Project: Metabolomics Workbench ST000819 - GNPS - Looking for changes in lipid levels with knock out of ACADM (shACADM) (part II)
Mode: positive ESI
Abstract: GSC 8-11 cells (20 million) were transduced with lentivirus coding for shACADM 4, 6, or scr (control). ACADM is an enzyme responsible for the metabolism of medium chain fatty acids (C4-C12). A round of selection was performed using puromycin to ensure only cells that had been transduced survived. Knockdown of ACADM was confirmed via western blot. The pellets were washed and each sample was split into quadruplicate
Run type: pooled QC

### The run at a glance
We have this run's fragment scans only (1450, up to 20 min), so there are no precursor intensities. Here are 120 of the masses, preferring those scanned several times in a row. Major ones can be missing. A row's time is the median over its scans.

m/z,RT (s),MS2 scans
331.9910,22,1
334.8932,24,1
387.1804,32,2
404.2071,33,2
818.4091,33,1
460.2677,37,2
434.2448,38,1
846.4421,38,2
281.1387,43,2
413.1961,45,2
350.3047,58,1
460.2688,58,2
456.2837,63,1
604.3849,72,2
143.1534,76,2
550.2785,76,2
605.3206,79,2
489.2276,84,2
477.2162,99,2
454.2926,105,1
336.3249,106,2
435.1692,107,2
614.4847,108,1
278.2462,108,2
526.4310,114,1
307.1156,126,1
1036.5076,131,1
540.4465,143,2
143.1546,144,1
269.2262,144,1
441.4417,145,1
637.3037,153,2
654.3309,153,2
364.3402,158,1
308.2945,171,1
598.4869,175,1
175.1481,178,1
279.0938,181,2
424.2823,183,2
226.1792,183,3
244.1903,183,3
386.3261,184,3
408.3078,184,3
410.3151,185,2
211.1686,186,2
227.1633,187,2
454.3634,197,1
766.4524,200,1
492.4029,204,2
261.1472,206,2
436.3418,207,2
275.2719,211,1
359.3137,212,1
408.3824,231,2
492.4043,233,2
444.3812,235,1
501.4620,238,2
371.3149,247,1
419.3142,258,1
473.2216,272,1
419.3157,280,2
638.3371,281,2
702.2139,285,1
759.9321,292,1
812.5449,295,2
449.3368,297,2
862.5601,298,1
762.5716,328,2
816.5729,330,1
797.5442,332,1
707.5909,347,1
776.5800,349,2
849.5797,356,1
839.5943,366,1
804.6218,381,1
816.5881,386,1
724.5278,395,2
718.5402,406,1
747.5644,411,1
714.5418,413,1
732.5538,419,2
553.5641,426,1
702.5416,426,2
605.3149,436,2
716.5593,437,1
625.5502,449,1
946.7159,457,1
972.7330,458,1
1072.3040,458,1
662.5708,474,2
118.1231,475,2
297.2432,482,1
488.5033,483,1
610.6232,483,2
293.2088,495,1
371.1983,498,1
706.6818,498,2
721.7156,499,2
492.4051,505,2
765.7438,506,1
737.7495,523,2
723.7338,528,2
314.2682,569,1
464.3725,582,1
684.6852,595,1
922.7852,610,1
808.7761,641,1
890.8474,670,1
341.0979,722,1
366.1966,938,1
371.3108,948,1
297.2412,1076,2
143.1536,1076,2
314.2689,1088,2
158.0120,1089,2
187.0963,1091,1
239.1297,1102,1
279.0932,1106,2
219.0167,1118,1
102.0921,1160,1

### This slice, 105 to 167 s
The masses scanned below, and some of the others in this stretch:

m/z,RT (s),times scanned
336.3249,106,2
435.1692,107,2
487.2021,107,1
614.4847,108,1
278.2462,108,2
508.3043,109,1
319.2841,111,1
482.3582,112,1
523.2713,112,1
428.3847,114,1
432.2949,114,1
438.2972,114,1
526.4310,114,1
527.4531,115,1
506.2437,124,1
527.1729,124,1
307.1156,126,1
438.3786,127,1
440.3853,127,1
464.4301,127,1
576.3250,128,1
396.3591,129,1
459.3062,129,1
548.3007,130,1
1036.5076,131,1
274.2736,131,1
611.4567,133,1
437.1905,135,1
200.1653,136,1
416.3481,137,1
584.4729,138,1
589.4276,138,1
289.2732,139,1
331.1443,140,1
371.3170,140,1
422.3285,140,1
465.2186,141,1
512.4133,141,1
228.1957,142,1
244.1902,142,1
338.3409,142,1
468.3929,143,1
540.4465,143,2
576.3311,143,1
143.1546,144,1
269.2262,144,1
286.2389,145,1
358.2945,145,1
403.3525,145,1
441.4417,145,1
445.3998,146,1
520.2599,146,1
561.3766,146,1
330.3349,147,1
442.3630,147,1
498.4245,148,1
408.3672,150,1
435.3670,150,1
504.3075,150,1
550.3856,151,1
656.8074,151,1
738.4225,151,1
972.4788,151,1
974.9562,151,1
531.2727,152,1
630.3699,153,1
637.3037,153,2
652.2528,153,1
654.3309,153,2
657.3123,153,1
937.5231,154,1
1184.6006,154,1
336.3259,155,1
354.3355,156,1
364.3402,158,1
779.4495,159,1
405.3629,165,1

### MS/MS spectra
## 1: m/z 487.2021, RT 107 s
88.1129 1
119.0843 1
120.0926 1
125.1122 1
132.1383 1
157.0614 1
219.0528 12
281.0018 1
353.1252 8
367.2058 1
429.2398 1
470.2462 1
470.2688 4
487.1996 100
By mass alone: 132.1383 C7H18NO+, 88.1129 C5H14N+.

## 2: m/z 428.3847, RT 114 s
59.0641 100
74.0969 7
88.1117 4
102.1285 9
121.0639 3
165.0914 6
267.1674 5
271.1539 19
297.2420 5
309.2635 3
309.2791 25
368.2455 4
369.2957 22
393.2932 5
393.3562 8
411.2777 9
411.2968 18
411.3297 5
By mass alone: 102.1285 C6H16N+, 74.0969 C4H12N+.

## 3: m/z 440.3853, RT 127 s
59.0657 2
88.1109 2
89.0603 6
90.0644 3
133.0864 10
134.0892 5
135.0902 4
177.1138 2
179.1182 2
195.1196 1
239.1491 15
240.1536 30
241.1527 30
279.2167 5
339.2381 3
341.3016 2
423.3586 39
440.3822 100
Precursor loses NH3 to 423.3586. By mass alone: 133.0864 C6H13O3+, 89.0603 C4H9O2+. Often a marker: 133.0864 (polyethylene glycol unit); isomers are possible.

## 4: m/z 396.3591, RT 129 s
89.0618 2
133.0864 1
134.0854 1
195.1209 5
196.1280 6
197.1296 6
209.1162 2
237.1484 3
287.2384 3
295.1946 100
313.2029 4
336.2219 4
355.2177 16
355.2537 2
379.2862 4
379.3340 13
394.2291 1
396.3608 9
Precursor loses NH3 to 379.3340. Ion formula C21H48NO5+; adduct and structure open. What was isolated is the M+2 isotope of that ion.

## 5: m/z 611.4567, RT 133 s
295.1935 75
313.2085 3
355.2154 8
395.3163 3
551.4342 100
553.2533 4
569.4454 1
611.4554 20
Precursor loses C2H4O2 to 551.4342. Tentative formulas, best first: C41H59N2O2+, score 0.15.

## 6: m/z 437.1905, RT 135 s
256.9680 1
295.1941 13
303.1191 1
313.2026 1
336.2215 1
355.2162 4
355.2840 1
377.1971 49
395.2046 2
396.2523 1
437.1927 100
Tentative formulas, best first: C25H29N2O3S+, score 0.09.

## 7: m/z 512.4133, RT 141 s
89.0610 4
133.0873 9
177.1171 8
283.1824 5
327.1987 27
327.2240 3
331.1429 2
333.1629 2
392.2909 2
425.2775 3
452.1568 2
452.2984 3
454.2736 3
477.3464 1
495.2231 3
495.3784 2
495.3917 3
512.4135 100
Best ion formula, uncertain: C26H58NO8+. The call may need more than this one scan.

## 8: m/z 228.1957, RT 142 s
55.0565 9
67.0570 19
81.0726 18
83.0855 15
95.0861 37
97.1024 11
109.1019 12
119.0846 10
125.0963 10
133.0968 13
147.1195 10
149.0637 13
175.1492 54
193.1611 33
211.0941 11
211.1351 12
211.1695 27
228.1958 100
Precursor loses NH3 to 211.1695. Assigned ions: 211.1695 C13H23O2+, 175.1492 C13H19+, 95.0861 C7H11+. Ion formula C13H26NO2+; adduct and structure open.

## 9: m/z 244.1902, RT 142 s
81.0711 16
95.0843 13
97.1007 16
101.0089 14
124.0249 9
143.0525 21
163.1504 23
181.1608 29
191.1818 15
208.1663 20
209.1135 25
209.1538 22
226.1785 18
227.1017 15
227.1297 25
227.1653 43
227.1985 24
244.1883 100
Precursor loses H2O + NH3 to 209.1538. By mass alone: 97.1007 C7H13+.

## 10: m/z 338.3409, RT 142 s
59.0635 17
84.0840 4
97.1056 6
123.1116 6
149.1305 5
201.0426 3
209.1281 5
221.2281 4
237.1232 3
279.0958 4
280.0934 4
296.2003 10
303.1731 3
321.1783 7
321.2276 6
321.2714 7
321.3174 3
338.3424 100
Best ion formula, uncertain: C22H44NO+.

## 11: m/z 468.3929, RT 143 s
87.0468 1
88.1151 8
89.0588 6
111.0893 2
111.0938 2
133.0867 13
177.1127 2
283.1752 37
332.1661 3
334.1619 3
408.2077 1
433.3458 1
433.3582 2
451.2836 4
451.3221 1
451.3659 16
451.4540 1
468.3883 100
Precursor loses NH3 to 451.3659. By mass alone: 133.0867 C6H13O3+, 89.0588 C4H9O2+. Often a marker: 133.0867 (polyethylene glycol unit), 89.0588 (polyethylene glycol unit); isomers are possible.

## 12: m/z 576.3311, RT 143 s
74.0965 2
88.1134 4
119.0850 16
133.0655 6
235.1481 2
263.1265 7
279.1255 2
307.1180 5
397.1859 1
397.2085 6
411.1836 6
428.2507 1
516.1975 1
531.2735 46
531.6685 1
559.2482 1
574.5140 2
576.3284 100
Precursor loses C2H7N to 531.2735. By mass alone: 119.0850 C9H11+.

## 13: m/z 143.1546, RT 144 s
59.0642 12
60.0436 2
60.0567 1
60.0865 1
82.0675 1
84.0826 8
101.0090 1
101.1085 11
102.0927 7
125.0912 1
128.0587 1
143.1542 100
Precursor loses C3H6 to 101.1085. Best ion formula, uncertain: C8H19N2+. The call may need more than this one scan.

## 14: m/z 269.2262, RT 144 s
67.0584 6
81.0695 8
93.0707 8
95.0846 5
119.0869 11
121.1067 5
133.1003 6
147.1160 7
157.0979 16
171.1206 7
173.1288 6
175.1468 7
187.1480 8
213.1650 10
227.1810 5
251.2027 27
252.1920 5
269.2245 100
Fragments: 213.1650 C16H21+, 93.0707 C7H9+, 81.0695 C6H9+. Best ion formula, uncertain: C20H29+.

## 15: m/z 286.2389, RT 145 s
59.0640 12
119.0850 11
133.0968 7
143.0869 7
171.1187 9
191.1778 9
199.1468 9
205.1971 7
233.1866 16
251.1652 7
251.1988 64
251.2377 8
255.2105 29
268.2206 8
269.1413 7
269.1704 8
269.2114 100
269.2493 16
Precursor loses NH3 to 269.2114. Tentative formulas, best first: C16H32NO3+, score 0.58. If right, neutral C16H31NO3, [M+H]+. Under C16H32NO3+: assigned product ions: 269.2114 C16H29O3+, 251.1988 C16H27O2+, 119.0850 C9H11+.

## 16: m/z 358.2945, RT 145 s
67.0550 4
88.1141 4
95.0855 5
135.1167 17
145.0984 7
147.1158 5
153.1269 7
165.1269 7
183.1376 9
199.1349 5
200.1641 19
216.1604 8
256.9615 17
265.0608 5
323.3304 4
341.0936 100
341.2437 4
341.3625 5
By mass alone: 135.1167 C10H15+, 95.0855 C7H11+.

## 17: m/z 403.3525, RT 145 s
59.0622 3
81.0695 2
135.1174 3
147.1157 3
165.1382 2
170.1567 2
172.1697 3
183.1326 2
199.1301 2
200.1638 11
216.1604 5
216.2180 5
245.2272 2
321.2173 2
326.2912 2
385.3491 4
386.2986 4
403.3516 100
By mass alone: 165.1382 C10H17N2+, 135.1174 C10H15+, 81.0695 C6H9+.

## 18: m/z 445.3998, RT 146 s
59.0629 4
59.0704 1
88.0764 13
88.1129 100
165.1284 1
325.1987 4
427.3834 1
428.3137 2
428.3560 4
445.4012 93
Tentative formulas, best first: C25H53N2O4+, score 0.59. Under C25H53N2O4+: fragment formulas: 88.1129 C5H14N+, 88.0764 C4H10NO+.

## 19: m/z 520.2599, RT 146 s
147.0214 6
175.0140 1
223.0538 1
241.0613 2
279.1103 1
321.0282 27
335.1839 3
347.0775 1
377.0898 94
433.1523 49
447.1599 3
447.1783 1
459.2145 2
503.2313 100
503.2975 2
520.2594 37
Precursor loses NH3 to 503.2313. Tentative formulas, best first: C28H39KN3O4+, score 0.86. If right, neutral C28H39N3O4, [M+K]+. Under C28H39KN3O4+: assigned ions: 503.2313 C28H36KN2O4+, 377.0898 C19H18KN2O4+.

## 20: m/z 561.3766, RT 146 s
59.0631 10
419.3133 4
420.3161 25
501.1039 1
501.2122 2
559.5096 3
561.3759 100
Best ion formula, uncertain: C28H58KO8+. Another ion of the same compound would help confirm this.

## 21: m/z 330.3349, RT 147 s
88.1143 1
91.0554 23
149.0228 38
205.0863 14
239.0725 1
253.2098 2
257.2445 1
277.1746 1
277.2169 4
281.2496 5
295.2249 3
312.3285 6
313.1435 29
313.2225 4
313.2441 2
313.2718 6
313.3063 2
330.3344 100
Best ion formula, uncertain: C20H44NO2+.

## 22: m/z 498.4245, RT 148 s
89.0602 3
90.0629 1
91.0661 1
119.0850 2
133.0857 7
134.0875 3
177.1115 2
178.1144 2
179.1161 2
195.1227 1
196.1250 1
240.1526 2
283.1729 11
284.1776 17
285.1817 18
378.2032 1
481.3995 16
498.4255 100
Precursor loses NH3 to 481.3995. By mass alone: 119.0850 C9H11+, 89.0602 C4H9O2+. Often a marker: 89.0602 (polyethylene glycol unit); isomers are possible.

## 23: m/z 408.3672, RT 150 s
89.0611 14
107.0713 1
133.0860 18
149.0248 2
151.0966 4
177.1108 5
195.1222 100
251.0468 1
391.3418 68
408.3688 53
Precursor loses NH3 to 391.3418. Assigned product ions: 391.3418 C22H47O5+, 195.1222 C8H19O5+. [M+NH4]+ of C22H46O5; a weak lead is 2-[2-[2-(2-tetradecoxyethoxy)ethoxy]ethoxy]ethanol, CCCCCCCCCCCCCCOCCOCCOCCOCCO or something close to it. Estimated probability 0.51.

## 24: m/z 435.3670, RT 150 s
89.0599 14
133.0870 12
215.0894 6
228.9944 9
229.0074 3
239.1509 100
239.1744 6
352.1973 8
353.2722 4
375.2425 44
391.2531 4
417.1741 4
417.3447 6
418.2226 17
Best ion formula, uncertain: C24H51O6+. A better scan would help confirm this.

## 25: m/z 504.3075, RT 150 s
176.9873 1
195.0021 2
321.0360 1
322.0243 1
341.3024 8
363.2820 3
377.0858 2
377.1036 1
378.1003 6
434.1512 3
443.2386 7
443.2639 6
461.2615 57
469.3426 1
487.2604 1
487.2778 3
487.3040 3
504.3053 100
Best ion formula, uncertain: C25H47NO7P+. The call may need more than this one scan.

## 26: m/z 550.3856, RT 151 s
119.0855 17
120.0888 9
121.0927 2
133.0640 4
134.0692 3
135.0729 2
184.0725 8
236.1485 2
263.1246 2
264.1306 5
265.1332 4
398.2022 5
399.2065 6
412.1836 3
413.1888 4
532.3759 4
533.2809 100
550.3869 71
Assigned ions: 184.0725 C5H15NO4P+, 119.0855 C9H11+. Ion formula C28H57NO7P+; adduct and structure open. Some main peaks are unassigned, so the spectrum may be mixed.

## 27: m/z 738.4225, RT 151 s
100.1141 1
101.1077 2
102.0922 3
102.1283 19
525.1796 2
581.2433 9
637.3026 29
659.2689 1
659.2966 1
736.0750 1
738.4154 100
By mass alone: 102.1283 C6H16N+, 102.0922 C5H12NO+, 101.1077 C5H13N2+.

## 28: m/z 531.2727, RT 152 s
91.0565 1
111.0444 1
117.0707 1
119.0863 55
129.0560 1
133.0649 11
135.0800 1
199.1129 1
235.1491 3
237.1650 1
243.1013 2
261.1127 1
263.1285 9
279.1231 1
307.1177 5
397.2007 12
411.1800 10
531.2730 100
Best ion formula, uncertain: C33H39O6+. Another ion of the same compound would help confirm this. Estimated probability 0.68.

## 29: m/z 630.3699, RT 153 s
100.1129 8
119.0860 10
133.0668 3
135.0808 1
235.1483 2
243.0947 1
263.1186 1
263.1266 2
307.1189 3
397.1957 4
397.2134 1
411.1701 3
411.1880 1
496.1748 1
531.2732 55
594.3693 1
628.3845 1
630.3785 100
By mass alone: 119.0860 C9H11+, 100.1129 C6H14N+.

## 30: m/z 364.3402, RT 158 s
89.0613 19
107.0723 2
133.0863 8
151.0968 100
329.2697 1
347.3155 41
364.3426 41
Precursor loses NH3 to 347.3155. Peaks explained: 347.3155 C20H43O4+, 151.0968 C6H15O4+. [M+NH4]+ of C20H42O4; a weak lead is 2-[2-(2-tetradecoxyethoxy)ethoxy]ethanol, CCCCCCCCCCCCCCOCCOCCOCCO or something close to it. Estimated probability 0.58. Class: Organooxygen compounds.

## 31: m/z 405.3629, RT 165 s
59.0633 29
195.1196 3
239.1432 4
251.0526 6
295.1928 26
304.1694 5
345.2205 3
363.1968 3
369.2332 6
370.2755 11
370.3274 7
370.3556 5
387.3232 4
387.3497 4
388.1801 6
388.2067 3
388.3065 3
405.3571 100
Precursor loses H2O + NH3 to 370.3274.

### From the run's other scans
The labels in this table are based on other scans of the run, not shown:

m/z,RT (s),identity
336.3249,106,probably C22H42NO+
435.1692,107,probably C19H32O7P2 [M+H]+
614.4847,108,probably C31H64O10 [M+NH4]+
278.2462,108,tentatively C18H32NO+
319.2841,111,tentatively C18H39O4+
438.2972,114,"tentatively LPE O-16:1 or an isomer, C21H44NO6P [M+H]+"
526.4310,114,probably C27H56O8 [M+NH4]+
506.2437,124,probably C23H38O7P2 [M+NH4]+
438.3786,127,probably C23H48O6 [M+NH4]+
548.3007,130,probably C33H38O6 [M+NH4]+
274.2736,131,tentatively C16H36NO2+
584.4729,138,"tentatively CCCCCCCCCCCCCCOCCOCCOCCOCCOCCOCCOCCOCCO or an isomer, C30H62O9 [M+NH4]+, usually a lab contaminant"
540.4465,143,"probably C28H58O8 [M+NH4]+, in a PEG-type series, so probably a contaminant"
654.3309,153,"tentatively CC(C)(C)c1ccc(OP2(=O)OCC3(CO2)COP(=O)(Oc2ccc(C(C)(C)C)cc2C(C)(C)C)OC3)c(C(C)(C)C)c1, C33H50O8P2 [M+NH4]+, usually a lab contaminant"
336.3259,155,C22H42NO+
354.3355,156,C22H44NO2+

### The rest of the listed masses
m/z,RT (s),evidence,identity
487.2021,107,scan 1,no label
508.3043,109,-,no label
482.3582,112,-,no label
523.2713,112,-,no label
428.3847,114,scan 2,no label
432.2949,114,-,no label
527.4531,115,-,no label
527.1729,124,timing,probably [M+K]+ of the molecule that gives 506.2437 (C23H38O7P2)
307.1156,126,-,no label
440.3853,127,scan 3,no label
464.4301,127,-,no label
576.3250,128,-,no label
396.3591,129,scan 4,perhaps an isotope peak of C21H48NO5+
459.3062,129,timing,probably [M+K]+ of the molecule that gives 438.3786 (C23H48O6)
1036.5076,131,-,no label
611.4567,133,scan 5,no label
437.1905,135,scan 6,no label
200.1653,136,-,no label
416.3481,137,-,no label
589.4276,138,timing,"probably [M+Na]+ of the molecule that gives 584.4729 (tentatively CCCCCCCCCCCCCCOCCOCCOCCOCCOCCOCCOCCOCCO or an isomer), usually a lab contaminant"
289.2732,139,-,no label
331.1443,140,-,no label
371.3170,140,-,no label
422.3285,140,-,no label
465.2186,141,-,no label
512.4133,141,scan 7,tentatively C26H58NO8+
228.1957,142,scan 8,probably C13H26NO2+
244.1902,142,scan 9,no label
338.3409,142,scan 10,tentatively C22H44NO+
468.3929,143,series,"probably a PEG-type polymer or detergent, in a series 44.026 Da apart in neutral mass"
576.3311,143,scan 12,no label
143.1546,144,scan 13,tentatively C8H19N2+
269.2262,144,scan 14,tentatively C20H29+
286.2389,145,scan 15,no label
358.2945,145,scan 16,no label
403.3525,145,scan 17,no label
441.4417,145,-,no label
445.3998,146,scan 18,no label
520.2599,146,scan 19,no label
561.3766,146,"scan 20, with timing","probably [M+K]+ of the molecule that gives 540.4465 (C28H58O8), in a PEG-type series, so probably a contaminant"
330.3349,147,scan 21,tentatively C20H44NO2+
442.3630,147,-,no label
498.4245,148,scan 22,no label
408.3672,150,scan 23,"tentatively 2-[2-[2-(2-tetradecoxyethoxy)ethoxy]ethoxy]ethanol or an isomer, C22H46O5 [M+NH4]+, usually a lab contaminant"
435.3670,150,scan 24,tentatively C24H51O6+
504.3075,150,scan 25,tentatively C25H47NO7P+
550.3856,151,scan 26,probably C28H57NO7P+ (the spectrum may be mixed)
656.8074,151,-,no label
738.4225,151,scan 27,no label
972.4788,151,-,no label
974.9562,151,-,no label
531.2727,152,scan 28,tentatively C33H39O6+
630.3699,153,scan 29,no label
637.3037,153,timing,"probably [M+H]+ of the molecule that gives 654.3309 (C33H50O8P2), usually a lab contaminant"
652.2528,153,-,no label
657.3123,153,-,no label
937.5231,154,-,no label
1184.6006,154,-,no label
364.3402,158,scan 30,"tentatively 2-[2-(2-tetradecoxyethoxy)ethoxy]ethanol or an isomer, C20H42O4 [M+NH4]+, usually a lab contaminant"
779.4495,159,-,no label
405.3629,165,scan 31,no label

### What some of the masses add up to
- At 124 s, 2 masses probably come from one molecule, C23H38O7P2: 506.2437 [M+NH4]+ and 527.1729 [M+K]+.
- At 127 s, 2 masses probably come from one molecule, C23H48O6: 438.3786 [M+NH4]+ and 459.3062 [M+K]+.
- At 138 s, 2 masses probably come from one molecule, tentatively CCCCCCCCCCCCCCOCCOCCOCCOCCOCCOCCOCCOCCO or an isomer (C30H62O9), usually a lab contaminant: 584.4729 [M+NH4]+ and 589.4276 [M+Na]+.
- At 143 s, 2 masses probably come from one molecule, C28H58O8, in a PEG-type series, so probably a contaminant: 540.4465 [M+NH4]+ and 561.3766 [M+K]+.
- At 153 s, 2 masses probably come from one molecule, tentatively CC(C)(C)c1ccc(OP2(=O)OCC3(CO2)COP(=O)(Oc2ccc(C(C)(C)C)cc2C(C)(C)C)OC3)c(C(C)(C)C)c1 (C33H50O8P2), usually a lab contaminant: 654.3309 [M+NH4]+ and 637.3037 [M+H]+.